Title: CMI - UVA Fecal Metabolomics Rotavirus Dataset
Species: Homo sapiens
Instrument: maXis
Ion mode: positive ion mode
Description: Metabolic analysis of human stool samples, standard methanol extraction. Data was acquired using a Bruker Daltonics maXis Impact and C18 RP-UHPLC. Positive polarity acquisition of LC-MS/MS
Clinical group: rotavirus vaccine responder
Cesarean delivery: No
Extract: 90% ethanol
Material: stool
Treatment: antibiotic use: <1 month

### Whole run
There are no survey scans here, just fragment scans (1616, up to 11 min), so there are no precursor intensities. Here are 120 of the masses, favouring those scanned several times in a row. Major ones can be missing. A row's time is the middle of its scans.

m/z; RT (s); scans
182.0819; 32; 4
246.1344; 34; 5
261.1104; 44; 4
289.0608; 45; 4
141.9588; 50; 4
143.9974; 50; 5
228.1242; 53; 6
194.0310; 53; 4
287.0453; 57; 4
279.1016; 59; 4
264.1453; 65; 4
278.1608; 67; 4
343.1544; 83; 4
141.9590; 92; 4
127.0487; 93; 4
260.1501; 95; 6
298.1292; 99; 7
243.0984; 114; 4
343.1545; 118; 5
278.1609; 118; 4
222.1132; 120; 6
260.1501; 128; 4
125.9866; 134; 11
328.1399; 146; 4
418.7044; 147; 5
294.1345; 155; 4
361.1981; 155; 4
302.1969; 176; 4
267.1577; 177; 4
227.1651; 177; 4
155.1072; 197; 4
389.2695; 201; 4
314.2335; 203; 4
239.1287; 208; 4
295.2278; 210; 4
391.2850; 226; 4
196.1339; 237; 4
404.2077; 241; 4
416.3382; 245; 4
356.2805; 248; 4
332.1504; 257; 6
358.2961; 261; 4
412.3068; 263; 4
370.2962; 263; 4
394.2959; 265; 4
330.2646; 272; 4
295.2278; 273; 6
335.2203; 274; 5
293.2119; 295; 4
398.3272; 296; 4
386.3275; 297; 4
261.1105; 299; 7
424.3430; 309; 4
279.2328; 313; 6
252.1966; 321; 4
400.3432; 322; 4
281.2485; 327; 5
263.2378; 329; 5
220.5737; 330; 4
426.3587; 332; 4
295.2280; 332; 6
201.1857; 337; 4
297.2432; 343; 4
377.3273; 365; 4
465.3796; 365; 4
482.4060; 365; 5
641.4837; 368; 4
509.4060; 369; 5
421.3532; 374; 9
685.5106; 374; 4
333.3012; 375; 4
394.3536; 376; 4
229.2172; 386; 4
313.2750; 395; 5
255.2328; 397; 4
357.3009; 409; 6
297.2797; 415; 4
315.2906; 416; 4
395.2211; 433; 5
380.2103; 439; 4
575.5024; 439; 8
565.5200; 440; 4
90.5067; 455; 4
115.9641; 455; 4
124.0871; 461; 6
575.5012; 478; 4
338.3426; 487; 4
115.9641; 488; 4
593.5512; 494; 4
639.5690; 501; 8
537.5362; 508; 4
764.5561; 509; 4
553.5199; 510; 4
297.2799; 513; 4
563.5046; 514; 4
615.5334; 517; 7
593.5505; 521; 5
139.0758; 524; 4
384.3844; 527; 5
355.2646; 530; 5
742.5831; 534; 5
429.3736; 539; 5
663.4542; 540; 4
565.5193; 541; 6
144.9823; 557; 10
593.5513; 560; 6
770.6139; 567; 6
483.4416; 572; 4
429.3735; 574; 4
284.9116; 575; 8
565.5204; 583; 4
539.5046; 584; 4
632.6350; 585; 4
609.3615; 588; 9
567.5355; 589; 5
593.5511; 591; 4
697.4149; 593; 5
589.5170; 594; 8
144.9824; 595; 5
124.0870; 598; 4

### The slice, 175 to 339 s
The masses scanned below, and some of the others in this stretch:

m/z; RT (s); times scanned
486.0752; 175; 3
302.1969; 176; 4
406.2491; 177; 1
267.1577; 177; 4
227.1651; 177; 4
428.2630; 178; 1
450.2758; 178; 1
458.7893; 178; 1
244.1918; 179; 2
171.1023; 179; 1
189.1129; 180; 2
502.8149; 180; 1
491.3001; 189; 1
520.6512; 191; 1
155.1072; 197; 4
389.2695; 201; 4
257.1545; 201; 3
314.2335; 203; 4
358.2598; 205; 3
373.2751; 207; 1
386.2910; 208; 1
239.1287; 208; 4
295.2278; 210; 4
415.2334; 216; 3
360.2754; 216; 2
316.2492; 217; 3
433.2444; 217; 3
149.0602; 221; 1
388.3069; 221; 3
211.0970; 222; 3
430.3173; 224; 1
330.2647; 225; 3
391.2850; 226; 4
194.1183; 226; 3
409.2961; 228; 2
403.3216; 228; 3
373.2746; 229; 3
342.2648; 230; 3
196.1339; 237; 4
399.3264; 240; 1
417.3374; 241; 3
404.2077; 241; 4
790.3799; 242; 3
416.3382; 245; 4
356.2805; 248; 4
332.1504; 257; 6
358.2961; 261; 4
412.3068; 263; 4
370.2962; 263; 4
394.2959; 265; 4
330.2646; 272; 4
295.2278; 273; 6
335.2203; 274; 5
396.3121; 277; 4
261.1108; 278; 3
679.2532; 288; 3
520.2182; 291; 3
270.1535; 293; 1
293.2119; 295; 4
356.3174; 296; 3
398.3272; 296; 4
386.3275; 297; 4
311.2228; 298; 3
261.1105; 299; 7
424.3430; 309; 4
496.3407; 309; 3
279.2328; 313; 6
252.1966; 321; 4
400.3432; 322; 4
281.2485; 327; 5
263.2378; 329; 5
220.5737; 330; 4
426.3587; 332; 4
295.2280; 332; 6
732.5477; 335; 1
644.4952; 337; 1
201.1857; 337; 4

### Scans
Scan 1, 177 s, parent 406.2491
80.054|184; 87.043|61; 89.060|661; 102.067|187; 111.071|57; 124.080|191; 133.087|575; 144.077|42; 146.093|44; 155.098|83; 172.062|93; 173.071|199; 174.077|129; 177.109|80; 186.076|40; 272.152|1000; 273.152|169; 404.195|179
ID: Small ions: 174.077 C7H12NO4+, 172.062 C8H6N5+, 89.060 C4H9O2+. Possible markers: 89.060 (polyethylene glycol unit).

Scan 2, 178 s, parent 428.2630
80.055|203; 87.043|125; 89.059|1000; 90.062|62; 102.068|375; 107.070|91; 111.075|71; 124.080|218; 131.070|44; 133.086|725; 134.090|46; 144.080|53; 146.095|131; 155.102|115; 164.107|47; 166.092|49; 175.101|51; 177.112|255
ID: Small ions: 133.086 C6H13O3+, 89.059 C4H9O2+. Possible markers: 133.086 (polyethylene glycol unit), 89.059 (polyethylene glycol unit).

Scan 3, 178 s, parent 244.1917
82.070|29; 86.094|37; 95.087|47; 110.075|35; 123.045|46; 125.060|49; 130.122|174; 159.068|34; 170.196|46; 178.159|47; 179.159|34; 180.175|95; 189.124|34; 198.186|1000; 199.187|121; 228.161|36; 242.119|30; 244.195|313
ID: Ion C13H26NO3+, likely [M+H]+ of C13H25NO3; structure open.
Peaks:
- 123.045: C7H7O2+
- 125.060: C7H9O2+
- 130.122: C7H16NO+ (C6H10O2 lost)
- 178.159: C12H20N+
- 180.175: C12H22N+ (CH2O2 + H2O lost)
- 198.186: C12H24NO+ (CH2O2 lost)

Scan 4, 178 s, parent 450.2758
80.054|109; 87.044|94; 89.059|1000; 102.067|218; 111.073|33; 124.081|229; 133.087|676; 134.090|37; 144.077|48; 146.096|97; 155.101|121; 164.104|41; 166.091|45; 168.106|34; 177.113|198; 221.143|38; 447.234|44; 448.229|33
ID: Small ions: 133.087 C6H13O3+, 87.044 C4H7O2+. Possible markers: 133.087 (polyethylene glycol unit).

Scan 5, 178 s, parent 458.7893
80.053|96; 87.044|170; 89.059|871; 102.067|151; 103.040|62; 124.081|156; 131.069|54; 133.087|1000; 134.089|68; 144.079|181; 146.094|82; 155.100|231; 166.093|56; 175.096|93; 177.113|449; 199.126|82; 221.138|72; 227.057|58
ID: Small ions: 133.087 C6H13O3+, 103.040 C4H7O3+, 89.059 C4H9O2+, 87.044 C4H7O2+. Possible markers: 133.087 (polyethylene glycol unit), 89.059 (polyethylene glycol unit).

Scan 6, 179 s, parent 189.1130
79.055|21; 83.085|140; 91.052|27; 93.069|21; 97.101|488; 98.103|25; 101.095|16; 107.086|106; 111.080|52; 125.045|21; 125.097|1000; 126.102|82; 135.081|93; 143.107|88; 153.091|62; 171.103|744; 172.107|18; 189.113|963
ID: Composition C9H17O4+; not identified further.
Peaks:
- 83.085: C6H11+ (C3H6O4 lost)
- 97.101: C7H13+ (C2H4O4 lost)
- 107.086: C8H11+
- 125.097: C8H13O+ (CH2O2 + H2O lost)
- 135.081: C9H11O+ (3 H2O lost)
- 143.107: C8H15O2+ (CH2O2 lost)
- 153.091: C9H13O2+ (2 H2O lost)
- 189.113: C9H17O4+ precursor

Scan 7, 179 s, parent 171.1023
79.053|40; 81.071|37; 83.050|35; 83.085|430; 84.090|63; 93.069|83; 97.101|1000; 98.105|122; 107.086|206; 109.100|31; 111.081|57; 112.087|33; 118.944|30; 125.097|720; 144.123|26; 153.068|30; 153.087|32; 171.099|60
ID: Composition C9H15O3+; not identified further.
Peaks:
- 83.085: C6H11+ (C3H4O3 lost)
- 93.069: C7H9+ (C2H6O3 lost)
- 97.101: C7H13+ (C2H2O3 lost)
- 107.086: C8H11+ (CH2O2 + H2O lost)
- 111.081: C7H11O+ (C2H4O2 lost)
- 125.097: C8H13O+ (CH2O2 lost)
Possible structures for C9H14O3 [M+H]+ (probability):
- 3-butyl-3-methyloxolane-2,5-dione, CCCCC1(C)CC(=O)OC1=O (0.06)
- 4-butyloxane-2,6-dione, CCCCC1CC(=O)OC(=O)C1 (0.04)
- none of these (0.90)

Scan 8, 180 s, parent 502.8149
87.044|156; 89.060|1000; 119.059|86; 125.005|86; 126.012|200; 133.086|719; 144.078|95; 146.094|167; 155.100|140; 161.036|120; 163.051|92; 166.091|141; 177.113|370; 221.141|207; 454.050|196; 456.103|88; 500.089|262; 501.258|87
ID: Small ions: 133.086 C6H13O3+, 89.060 C4H9O2+, 87.044 C4H7O2+. Possible markers: 133.086 (polyethylene glycol unit), 89.060 (polyethylene glycol unit).

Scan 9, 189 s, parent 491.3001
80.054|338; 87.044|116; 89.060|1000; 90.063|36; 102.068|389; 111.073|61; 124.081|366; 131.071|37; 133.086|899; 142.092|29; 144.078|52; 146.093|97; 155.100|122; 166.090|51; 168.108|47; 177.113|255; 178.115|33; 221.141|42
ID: Small ions: 133.086 C6H13O3+, 89.060 C4H9O2+, 87.044 C4H7O2+. Possible markers: 133.086 (polyethylene glycol unit), 89.060 (polyethylene glycol unit).

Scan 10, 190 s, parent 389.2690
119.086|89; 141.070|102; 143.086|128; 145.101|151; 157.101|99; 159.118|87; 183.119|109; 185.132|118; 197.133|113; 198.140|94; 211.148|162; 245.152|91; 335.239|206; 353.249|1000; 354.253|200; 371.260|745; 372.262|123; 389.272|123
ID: Composition C24H37O4+; not identified further.
Peaks:
- 119.086: C9H11+
- 141.070: C11H9+
- 143.086: C11H11+
- 145.101: C11H13+
- 157.101: C12H13+
- 159.118: C12H15+
- 185.132: C14H17+
- 197.133: C15H17+ (C9H20O4 lost)
- 211.148: C16H19+ (C8H18O4 lost)
- 335.239: C24H31O+ (3 H2O lost)
- 353.249: C24H33O2+ (2 H2O lost)
- 389.272: C24H37O4+ precursor
Possible structures (probability):
- 3beta-Hydroxy-11-oxo-5beta-chol-8-en-24-oic Acid, CC(CCC(=O)O)C1CCC2C3=C(C(=O)CC21C)C1(C)CCC(O)CC1CC3 as [M+H]+ (0.04)
- 3,12-Diketocholanic acid, CC(CCC(=O)O)C1CCC2C3CCC4CC(=O)CCC4(C)C3CC(=O)C12C as [M+H]+ (0.04)
- 3beta,7alpha,12alpha-Trihydroxychol-5-en-24-oic Acid, CC(CCC(=O)O)C1CCC2C3C(O)C=C4CC(O)CCC4(C)C3CC(O)C12C as [M+H-H2O]+ (0.03)
- none of these (0.89)

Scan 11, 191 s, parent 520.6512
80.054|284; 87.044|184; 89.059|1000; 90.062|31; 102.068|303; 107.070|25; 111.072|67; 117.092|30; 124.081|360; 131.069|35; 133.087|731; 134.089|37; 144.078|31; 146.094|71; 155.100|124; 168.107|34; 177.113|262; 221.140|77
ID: Small ions: 133.087 C6H13O3+, 89.059 C4H9O2+, 87.044 C4H7O2+. Possible markers: 133.087 (polyethylene glycol unit), 89.059 (polyethylene glycol unit).

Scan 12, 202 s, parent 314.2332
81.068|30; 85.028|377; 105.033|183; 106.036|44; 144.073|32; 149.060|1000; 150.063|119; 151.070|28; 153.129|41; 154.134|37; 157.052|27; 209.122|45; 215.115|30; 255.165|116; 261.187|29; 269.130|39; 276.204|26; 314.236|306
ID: Composition C17H32NO4+; not identified further.
Peaks:
- 85.028: C4H5O2+
- 105.033: C7H5O+
- 149.060: C9H9O2+
- 153.129: C10H17O+ (C7H15NO3 lost)
- 314.236: C17H32NO4+ precursor

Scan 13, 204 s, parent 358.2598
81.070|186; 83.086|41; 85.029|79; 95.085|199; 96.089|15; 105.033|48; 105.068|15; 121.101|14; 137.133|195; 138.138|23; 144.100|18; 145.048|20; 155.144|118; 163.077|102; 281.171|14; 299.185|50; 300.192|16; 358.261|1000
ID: Composition C19H36NO5+; not identified further.
Peaks:
- 81.070: C6H9+
- 83.086: C6H11+
- 85.029: C4H5O2+
- 95.085: C7H11+
- 105.033: C7H5O+
- 121.101: C9H13+
- 137.133: C10H17+
- 155.144: C10H19O+
- 163.077: C10H11O2+
- 299.185: C16H27O5+ (C3H9N lost)
- 358.261: C19H36NO5+ precursor

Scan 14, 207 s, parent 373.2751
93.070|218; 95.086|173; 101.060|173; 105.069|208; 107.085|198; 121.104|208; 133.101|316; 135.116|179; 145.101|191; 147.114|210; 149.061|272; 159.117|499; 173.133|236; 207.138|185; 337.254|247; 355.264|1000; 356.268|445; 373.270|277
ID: Composition C24H37O3+; not identified further. Class: Steroids and steroid derivatives.
Peaks:
- 93.070: C7H9+
- 95.086: C7H11+
- 101.060: C5H9O2+
- 107.085: C8H11+
- 133.101: C10H13+
- 145.101: C11H13+
- 149.061: C9H9O2+
- 159.117: C12H15+
- 173.133: C13H17+
- 207.138: C13H19O2+ (C11H18O lost)
- 337.254: C24H33O+ (2 H2O lost)
- 355.264: C24H35O2+ (H2O lost)
Possible structures for C24H38O4 [M+H-H2O]+ (probability):
- 3a,7k-chenodeoxy-cholic-acid, CC(CCC(=O)O)C1CCC2C3C(=O)CC4CC(O)CCC4(C)C3CCC12C (0.10)
- none of these (0.90)

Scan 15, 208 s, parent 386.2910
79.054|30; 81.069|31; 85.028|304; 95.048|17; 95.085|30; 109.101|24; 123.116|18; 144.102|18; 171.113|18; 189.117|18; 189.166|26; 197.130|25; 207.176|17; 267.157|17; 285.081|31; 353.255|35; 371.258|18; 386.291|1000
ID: CAR 14:1;O, C21H39NO5, [M+H]+; acylcarnitine by its class-specific fragments.
Peaks:
- 79.054: C6H7+
- 81.069: C6H9+
- 85.028: C4H5O2+
- 95.085: C7H11+
- 109.101: C8H13+
- 123.116: C9H15+
- 144.102: C7H14NO2+
- 386.291: C21H40NO5+ precursor

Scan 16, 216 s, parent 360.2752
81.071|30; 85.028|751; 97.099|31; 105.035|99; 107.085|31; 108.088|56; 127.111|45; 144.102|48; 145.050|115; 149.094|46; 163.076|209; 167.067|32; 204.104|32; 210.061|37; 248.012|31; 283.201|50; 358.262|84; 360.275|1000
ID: Lipid: CAR 12:0;O (C19H37NO5, [M+H]+).
Peaks:
- 85.028: C4H5O2+
- 107.085: C8H11+
- 144.102: C7H14NO2+
- 145.050: C6H9O4+
- 163.076: C10H11O2+
- 360.275: C19H38NO5+ precursor

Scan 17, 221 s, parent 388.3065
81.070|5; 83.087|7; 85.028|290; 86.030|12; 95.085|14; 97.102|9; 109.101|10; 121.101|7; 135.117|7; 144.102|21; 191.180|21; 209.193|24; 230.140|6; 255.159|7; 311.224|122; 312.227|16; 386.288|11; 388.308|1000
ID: Lipid: CAR 14:0;O (C21H41NO5, [M+H]+).
Peaks:
- 85.028: C4H5O2+
- 95.085: C7H11+
- 144.102: C7H14NO2+
- 191.180: C14H23+
- 388.308: C21H42NO5+ precursor

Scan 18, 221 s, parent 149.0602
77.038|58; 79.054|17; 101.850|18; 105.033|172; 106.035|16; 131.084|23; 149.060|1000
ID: Composition C9H9O2+; not identified further. Possibly formed in the source.
Peaks:
- 77.038: C6H5+ (C3H4O2 lost)
- 79.054: C6H7+ (C3H2O2 lost)
- 105.033: C7H5O+ (C2H4O lost)
- 149.060: C9H9O2+ precursor

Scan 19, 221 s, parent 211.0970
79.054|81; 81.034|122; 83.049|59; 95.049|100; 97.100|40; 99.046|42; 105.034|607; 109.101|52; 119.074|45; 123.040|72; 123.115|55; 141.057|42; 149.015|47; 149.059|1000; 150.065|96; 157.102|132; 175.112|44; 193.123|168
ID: Composition C11H15O4+; not identified further.
Peaks:
- 79.054: C6H7+ (C5H8O4 lost)
- 81.034: C5H5O+ (C6H10O3 lost)
- 83.049: C5H7O+ (C6H8O3 lost)
- 95.049: C6H7O+ (C5H8O3 lost)
- 105.034: C7H5O+ (C4H10O3 lost)
- 109.101: C8H13+ (C3H2O4 lost)
- 149.059: C9H9O2+ (C2H6O2 lost)
Possible structures for C11H14O4 [M+H]+ (probability):
- 2-(2-Hydroxyethoxy)ethyl benzoate, O=C(OCCOCCO)c1ccccc1 (0.15)
- none of these (0.85)

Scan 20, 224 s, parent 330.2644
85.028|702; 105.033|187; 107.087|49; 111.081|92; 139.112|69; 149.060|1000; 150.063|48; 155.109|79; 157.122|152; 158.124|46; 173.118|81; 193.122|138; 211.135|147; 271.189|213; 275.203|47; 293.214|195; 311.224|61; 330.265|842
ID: Best ion formula, uncertain: C18H36NO4+.
Peaks:
- 85.028: C4H5O2+
- 111.081: C7H11O+
- 139.112: C9H15O+ (C9H21NO3 lost)
- 149.060: C9H9O2+
- 157.122: C9H17O2+ (C9H19NO2 lost)
- 173.118: C9H17O3+ (C9H19NO lost)
- 330.265: C18H36NO4+ precursor

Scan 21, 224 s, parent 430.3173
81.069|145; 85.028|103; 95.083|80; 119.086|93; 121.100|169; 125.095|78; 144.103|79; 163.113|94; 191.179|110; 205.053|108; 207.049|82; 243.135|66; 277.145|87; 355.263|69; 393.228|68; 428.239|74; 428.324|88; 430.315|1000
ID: Lipid: CAR 16:1;O2 (C23H43NO6, [M+H]+). The places of the oxygens and of any double bond are not determined.
Peaks:
- 81.069: C6H9+
- 85.028: C4H5O2+
- 119.086: C9H11+
- 121.100: C9H13+
- 191.179: C14H23+
- 430.315: C23H44NO6+ precursor

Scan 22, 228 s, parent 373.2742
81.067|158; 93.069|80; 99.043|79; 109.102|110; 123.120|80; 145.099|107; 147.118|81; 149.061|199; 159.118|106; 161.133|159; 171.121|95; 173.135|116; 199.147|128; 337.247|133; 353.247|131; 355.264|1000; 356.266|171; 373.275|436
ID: Composition C24H37O3+; not identified further. Possibly formed in the source.
Peaks:
- 93.069: C7H9+
- 149.061: C9H9O2+
- 159.118: C12H15+
- 161.133: C12H17+
- 355.264: C24H35O2+ (H2O lost)
- 373.275: C24H37O3+ precursor

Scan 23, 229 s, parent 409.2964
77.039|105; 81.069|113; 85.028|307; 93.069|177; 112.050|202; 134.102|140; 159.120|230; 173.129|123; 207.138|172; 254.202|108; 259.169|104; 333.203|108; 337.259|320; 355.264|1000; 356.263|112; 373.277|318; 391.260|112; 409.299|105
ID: [M+H]+ of C24H40O5; a weak lead is Muricholic acid, CC(CCC(=O)O)C1CCC2C3C(O)C(O)C4CC(O)CCC4(C)C3CCC12C or something close to it.

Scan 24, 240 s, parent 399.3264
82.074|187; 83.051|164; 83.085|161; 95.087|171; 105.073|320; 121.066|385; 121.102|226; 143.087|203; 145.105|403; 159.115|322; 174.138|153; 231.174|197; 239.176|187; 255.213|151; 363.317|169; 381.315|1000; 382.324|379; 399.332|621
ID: Mass differences fit H2O to 381.315.

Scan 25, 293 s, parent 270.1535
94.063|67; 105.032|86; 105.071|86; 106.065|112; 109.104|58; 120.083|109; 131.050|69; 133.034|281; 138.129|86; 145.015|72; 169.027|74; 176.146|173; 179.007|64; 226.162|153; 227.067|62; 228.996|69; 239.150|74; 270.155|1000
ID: Unknown.

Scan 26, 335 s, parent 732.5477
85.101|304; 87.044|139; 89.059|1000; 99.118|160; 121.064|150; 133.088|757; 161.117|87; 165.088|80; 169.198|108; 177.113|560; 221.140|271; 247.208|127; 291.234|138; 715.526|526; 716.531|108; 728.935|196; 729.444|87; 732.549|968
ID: Small ions: 89.059 C4H9O2+, 87.044 C4H7O2+. Possible markers: 89.059 (polyethylene glycol unit).

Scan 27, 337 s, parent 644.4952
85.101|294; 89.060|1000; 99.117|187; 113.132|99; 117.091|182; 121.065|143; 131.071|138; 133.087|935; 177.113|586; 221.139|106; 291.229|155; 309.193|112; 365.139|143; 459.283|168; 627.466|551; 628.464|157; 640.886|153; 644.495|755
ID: Ion C32H70NO11+, likely [M+NH4]+ of C32H66O11; structure open. This scan alone may not settle the call.
Peaks:
- 85.101: C6H13+
- 89.060: C4H9O2+
- 99.117: C7H15+
- 113.132: C8H17+
- 117.091: C6H13O2+
- 121.065: C8H9O+
- 131.071: C6H11O3+
- 177.113: C8H17O4+
- 221.139: C10H21O5+
- 309.193: C17H27NO4+•
- 628.464: C31H66NO11+ (CH4 lost)
- 644.495: C32H70NO11+ precursor
Possible structures for C32H66O11 [M+NH4]+ (probability):
- CCCCCCCCCCCCOCCOCCOCCOCCOCCOCCOCCOCCOCCOCCO (0.37)
- none of these (0.63)

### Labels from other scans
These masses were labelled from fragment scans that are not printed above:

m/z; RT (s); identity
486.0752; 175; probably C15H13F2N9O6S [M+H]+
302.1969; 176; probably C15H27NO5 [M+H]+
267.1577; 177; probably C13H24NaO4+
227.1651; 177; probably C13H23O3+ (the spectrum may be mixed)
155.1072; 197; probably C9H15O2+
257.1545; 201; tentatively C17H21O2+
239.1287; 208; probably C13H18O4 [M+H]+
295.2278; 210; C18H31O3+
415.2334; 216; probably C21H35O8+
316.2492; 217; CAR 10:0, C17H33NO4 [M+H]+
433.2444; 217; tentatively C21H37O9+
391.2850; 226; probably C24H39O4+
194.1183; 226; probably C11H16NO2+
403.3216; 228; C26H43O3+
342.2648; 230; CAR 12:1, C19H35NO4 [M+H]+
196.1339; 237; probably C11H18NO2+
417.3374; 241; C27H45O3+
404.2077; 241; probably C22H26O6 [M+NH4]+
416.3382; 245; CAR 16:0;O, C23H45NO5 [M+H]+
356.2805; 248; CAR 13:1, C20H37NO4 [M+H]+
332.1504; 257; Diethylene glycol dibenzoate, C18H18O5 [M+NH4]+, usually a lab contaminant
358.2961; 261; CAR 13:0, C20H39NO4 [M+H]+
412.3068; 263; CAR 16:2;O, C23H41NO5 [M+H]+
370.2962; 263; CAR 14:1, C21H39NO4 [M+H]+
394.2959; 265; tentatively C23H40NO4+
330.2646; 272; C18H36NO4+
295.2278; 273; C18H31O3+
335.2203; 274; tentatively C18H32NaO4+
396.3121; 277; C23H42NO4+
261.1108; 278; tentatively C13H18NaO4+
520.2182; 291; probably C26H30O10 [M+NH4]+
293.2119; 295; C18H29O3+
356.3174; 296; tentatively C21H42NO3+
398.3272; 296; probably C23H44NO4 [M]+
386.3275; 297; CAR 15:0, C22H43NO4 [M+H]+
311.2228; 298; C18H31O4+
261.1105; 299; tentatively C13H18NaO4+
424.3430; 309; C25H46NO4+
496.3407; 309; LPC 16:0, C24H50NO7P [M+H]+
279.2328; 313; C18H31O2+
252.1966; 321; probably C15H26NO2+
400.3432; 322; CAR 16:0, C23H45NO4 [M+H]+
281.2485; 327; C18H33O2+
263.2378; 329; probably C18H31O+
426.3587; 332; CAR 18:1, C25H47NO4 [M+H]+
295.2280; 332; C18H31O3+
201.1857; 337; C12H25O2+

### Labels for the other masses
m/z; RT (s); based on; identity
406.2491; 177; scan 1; not assigned
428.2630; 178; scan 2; not assigned
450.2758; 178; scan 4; not assigned
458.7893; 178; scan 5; not assigned
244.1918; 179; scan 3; probably C13H25NO3 [M+H]+
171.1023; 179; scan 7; C9H15O3+
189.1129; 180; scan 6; C9H17O4+
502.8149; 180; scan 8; not assigned
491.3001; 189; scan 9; not assigned
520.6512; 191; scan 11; not assigned
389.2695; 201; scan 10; C24H37O4+
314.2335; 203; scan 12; C17H32NO4+
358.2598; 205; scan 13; C19H36NO5+
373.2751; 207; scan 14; C24H37O3+
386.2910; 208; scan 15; CAR 14:1;O, C21H39NO5 [M+H]+
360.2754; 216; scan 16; CAR 12:0;O, C19H37NO5 [M+H]+
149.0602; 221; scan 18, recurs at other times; C9H9O2+ (perhaps background, or a peak's tail)
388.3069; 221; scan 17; CAR 14:0;O, C21H41NO5 [M+H]+
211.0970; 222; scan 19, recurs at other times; C11H15O4+ (perhaps background, or a peak's tail)
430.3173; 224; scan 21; CAR 16:1;O2, C23H43NO6 [M+H]+
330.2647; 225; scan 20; tentatively C18H36NO4+
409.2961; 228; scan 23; tentatively Muricholic acid or an isomer, C24H40O5 [M+H]+
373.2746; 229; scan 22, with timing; probably [M+H-2H2O]+ of the molecule that gives 409.2961 (tentatively Muricholic acid or an isomer)
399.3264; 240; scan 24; not assigned
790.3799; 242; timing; probably [2M+NH4]+ of the molecule that gives 404.2077 (C22H26O6)
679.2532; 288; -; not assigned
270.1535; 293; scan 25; not assigned
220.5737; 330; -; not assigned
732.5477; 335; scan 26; not assigned
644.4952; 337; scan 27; probably C32H66O11 [M+NH4]+

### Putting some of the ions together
- At 228 s, 2 masses probably come from one molecule, tentatively Muricholic acid or an isomer (C24H40O5): 409.2961 [M+H]+ and 373.2746 [M+H-2H2O]+.
- At 241 s, 2 masses probably come from one molecule, C22H26O6: 404.2077 [M+NH4]+ and 790.3799 [2M+NH4]+.